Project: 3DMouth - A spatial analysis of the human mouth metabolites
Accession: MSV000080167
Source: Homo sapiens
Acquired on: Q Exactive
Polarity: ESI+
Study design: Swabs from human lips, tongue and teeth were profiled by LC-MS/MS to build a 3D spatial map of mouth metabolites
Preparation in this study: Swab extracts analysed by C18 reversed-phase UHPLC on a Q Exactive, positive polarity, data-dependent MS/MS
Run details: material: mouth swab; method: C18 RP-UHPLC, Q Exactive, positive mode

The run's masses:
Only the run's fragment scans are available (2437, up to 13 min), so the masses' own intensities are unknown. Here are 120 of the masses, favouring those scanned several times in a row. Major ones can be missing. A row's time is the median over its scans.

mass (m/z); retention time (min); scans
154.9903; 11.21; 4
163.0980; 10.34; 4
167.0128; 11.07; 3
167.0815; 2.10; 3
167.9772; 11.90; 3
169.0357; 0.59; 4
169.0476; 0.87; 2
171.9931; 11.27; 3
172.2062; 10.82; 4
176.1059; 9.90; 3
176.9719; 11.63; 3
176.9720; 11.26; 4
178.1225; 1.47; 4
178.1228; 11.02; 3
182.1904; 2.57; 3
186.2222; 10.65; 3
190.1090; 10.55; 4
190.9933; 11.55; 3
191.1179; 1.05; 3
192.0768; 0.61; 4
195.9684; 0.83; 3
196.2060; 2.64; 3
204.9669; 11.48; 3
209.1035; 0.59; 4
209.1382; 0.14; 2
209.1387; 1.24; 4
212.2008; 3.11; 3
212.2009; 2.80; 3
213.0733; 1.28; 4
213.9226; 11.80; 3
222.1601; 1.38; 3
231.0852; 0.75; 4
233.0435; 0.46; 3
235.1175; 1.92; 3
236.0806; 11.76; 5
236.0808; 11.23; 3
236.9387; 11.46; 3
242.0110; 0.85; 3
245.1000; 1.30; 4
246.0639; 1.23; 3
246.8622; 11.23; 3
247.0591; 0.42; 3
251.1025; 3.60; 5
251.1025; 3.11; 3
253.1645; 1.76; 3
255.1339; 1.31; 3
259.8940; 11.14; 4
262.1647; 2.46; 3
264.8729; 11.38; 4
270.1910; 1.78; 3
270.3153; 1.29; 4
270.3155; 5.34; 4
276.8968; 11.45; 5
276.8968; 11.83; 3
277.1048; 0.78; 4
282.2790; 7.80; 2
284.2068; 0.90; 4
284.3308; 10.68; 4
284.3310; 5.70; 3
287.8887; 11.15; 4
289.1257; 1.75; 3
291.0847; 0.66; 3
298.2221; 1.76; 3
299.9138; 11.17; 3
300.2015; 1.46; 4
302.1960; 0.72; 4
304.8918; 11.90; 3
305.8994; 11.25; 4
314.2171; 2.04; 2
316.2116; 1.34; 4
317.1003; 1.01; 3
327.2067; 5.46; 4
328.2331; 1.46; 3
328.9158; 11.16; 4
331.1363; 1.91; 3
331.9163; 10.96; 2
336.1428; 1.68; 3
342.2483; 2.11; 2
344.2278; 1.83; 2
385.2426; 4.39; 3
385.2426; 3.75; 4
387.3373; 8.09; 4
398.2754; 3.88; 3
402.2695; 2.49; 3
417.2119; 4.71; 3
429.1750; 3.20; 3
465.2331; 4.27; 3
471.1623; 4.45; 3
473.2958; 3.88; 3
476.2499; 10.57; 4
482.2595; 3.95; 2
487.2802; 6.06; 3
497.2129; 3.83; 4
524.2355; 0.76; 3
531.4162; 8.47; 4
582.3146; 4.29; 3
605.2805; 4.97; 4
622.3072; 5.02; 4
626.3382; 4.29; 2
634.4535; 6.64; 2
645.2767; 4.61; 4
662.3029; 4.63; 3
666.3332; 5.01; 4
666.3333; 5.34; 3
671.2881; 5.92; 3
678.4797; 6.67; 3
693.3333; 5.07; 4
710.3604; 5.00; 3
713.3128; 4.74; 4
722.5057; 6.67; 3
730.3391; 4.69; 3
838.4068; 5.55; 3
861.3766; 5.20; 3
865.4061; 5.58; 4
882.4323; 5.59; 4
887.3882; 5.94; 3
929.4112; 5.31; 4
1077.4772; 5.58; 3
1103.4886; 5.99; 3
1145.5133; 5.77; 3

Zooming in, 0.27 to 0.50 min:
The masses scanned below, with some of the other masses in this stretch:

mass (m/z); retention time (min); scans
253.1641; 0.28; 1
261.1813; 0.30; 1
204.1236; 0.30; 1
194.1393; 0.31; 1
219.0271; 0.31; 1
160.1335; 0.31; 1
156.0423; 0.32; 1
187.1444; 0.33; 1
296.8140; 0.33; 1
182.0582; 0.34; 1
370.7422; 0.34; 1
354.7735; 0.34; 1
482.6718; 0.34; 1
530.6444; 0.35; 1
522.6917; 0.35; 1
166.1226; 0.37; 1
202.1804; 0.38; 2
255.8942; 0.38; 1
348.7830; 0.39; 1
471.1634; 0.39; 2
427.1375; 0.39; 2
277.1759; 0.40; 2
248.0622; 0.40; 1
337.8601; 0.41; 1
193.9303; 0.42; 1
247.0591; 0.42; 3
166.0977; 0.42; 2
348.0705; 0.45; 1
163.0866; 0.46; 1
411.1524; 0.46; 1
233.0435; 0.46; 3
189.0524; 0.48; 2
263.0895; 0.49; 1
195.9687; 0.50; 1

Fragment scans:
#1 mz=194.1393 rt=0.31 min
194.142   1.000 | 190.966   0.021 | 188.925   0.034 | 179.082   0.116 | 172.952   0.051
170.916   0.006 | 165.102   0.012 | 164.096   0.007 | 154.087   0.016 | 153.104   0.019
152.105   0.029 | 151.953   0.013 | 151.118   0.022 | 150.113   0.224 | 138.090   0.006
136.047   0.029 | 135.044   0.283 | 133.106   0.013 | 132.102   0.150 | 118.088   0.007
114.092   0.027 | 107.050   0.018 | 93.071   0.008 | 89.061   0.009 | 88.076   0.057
Small ions: 150.113 C6H16NO3+, 88.076 C4H10NO+.

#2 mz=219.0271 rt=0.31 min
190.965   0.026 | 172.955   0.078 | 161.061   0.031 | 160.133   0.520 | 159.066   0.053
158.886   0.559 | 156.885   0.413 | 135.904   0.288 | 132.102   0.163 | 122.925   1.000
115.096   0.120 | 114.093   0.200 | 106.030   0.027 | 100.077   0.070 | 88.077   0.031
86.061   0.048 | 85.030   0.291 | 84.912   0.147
Small ions: 85.030 C4H5O2+.

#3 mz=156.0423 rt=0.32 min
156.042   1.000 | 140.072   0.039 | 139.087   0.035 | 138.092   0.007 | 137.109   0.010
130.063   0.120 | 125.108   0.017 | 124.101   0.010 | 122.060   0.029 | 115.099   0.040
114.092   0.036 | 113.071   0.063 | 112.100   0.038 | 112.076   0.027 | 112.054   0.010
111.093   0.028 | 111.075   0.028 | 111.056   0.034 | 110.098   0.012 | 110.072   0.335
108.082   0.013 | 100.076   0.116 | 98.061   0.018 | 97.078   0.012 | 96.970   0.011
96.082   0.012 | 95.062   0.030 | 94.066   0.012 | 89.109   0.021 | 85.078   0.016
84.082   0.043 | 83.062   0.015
Not annotated.

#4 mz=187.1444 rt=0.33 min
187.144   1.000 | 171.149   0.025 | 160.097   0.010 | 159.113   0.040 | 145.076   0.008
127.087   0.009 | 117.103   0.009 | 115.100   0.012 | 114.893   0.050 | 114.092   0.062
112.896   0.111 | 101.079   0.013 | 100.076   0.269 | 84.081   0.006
Tentative composition C9H19N2O2+.
Annotated peaks: 100.076 C5H10NO+ (loss of C4H9NO); 114.092 C6H12NO+ (loss of C3H7NO); 159.113 C7H15N2O2+ (loss of C2H4); 187.144 C9H19N2O2+ precursor

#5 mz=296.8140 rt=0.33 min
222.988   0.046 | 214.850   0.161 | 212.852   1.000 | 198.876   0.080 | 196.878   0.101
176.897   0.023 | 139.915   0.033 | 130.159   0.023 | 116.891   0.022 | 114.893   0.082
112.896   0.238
Reads as inorganic or metal-containing ion.

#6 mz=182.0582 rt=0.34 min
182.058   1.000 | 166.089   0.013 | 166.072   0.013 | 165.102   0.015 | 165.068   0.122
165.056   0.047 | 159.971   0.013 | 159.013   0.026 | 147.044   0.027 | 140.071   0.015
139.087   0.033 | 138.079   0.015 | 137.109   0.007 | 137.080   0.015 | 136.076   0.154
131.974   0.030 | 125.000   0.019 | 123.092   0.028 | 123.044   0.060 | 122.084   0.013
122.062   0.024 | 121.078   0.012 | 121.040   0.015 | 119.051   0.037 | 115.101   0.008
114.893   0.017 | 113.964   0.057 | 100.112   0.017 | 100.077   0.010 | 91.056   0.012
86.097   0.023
Small ions: 100.077 C5H10NO+, 86.097 C5H12N+.

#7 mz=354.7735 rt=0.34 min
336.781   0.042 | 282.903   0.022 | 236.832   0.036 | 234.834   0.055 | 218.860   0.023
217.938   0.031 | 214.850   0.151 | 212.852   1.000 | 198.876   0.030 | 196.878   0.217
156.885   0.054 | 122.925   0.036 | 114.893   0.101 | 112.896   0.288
Reads as inorganic or metal-containing ion.

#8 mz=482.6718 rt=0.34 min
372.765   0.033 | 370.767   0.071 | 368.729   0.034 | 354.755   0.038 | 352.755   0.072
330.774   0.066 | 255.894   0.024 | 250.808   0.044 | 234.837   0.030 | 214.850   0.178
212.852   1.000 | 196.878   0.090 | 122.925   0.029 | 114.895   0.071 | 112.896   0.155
Reads as inorganic or metal-containing ion.

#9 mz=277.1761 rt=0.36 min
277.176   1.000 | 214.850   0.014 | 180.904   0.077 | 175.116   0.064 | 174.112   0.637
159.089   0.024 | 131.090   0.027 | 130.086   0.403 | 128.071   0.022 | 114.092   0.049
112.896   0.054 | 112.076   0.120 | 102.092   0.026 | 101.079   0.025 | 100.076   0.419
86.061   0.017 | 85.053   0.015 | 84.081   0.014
Likely formula C12H24N2O5 ([M+H]+, ion C12H25N2O5+). Class: Oxazinanes.
Annotated peaks: 100.076 C5H10NO+; 102.092 C5H12NO+; 112.076 C6H10NO+; 114.092 C6H12NO+; 130.086 C6H12NO2+; 174.112 C8H16NO3+; 277.176 C12H25N2O5+ precursor
Ranked candidates for C12H24N2O5 [M+H]+: 0.15 [O-][N+]1(CCOCC[N+]2([O-])CCOCC2)CCOCC1 (in silico); 0.04 4-[2-(2-morpholin-4-yloxyethoxy)ethoxy]morpholine, C(CON1CCOCC1)OCCON1CCOCC1; 0.81 something else

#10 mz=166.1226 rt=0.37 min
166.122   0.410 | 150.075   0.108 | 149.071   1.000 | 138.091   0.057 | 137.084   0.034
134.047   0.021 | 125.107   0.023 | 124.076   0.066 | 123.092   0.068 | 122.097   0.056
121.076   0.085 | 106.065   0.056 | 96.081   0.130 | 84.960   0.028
The ion is C10H16NO+. Some main peaks are unassigned, so the spectrum may be mixed.

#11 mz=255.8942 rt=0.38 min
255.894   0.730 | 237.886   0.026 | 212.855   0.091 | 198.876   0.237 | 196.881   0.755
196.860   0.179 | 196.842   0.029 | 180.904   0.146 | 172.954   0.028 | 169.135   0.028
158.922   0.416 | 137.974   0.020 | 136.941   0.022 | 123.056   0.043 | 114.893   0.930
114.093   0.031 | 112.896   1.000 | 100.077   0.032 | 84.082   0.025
Reads as inorganic or metal-containing ion.

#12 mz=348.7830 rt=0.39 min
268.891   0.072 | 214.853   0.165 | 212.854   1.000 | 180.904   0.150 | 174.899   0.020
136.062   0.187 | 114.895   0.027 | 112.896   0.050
Reads as inorganic or metal-containing ion.

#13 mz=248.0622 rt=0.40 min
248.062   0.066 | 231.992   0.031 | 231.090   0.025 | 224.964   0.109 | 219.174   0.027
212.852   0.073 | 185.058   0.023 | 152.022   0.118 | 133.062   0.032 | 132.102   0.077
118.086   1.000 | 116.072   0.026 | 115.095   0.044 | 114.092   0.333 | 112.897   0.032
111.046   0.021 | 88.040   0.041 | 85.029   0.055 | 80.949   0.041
Not annotated.

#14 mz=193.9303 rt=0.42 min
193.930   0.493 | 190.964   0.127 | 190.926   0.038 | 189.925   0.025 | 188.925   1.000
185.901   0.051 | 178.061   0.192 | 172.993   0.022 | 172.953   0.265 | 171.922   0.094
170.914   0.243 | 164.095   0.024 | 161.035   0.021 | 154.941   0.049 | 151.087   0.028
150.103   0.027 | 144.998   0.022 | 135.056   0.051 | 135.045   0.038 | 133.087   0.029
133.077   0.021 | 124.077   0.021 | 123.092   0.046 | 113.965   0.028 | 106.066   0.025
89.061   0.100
Reads as iron adduct ion (FeC3H5NO3Cl+).

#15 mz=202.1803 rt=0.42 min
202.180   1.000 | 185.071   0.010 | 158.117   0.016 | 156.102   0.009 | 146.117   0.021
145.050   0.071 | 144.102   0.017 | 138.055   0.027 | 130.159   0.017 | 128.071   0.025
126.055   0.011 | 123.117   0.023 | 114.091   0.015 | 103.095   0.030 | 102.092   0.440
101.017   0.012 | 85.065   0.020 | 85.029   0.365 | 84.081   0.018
[M+H]+ of C11H23NO2; best candidate, uncertain: 4-Hydroxy-1-(2-hydroxyethyl)-2,2,6,6-tetramethylpiperidine, CC1(C)CC(O)CC(C)(C)N1CCO.
Annotated peaks: 85.029 C4H5O2+; 85.065 C5H9O+; 102.092 C5H12NO+; 123.117 C9H15+; 146.117 C7H16NO2+ (loss of C4H8); 202.180 C11H24NO2+ precursor
Ranked candidates for C11H23NO2 [M+H]+: 0.67 4-Hydroxy-1-(2-hydroxyethyl)-2,2,6,6-tetramethylpiperidine, CC1(C)CC(O)CC(C)(C)N1CCO; 0.33 something else

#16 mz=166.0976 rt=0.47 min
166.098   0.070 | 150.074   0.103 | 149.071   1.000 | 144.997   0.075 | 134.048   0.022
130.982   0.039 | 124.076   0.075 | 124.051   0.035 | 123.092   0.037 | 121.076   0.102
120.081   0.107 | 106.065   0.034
Likely formula C8H11N3O ([M+H]+, ion C8H12N3O+).
Annotated peaks: 121.076 C7H9N2+ (loss of CH3NO); 124.076 C7H10NO+ (loss of CH2N2); 149.071 C8H9N2O+ (loss of NH3); 166.098 C8H12N3O+ precursor
Ranked candidates for C8H11N3O [M+H]+: 0.25 (3-amino-4-methylphenyl)urea, Cc1ccc(NC(N)=O)cc1N; 0.11 (5-amino-2-methylphenyl)urea, Cc1ccc(N)cc1NC(N)=O; 0.03 (3-amino-2-methylphenyl)urea, Cc1c(N)cccc1NC(N)=O; 0.61 something else

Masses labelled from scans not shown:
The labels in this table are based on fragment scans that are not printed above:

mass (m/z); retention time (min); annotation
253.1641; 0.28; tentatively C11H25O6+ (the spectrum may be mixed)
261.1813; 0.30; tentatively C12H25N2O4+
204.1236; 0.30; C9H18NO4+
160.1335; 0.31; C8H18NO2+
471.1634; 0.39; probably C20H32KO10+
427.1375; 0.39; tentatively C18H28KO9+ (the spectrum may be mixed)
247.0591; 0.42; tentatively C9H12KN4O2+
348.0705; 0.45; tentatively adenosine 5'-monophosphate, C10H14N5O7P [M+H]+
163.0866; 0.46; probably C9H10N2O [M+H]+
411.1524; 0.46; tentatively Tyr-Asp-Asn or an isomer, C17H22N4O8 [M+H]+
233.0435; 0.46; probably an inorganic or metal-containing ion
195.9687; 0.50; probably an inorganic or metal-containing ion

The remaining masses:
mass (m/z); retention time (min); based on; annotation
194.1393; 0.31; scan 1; unassigned
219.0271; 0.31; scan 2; unassigned
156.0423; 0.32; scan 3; unassigned
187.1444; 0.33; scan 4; tentatively C9H19N2O2+
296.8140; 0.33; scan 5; probably an inorganic or metal-containing ion
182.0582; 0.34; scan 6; unassigned
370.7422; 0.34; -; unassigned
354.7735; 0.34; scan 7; probably an inorganic or metal-containing ion
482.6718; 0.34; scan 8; probably an inorganic or metal-containing ion
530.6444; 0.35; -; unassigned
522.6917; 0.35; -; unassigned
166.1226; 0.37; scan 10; probably C10H16NO+ (the spectrum may be mixed)
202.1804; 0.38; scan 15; tentatively 4-Hydroxy-1-(2-hydroxyethyl)-2,2,6,6-tetramethylpiperidine, C11H23NO2 [M+H]+, usually a lab contaminant
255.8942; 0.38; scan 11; probably an inorganic or metal-containing ion
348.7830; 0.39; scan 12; probably an inorganic or metal-containing ion
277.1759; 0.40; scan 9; probably C12H24N2O5 [M+H]+
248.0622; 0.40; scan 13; unassigned
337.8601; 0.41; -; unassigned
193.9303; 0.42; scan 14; probably an iron adduct ion
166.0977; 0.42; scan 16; probably C8H11N3O [M+H]+
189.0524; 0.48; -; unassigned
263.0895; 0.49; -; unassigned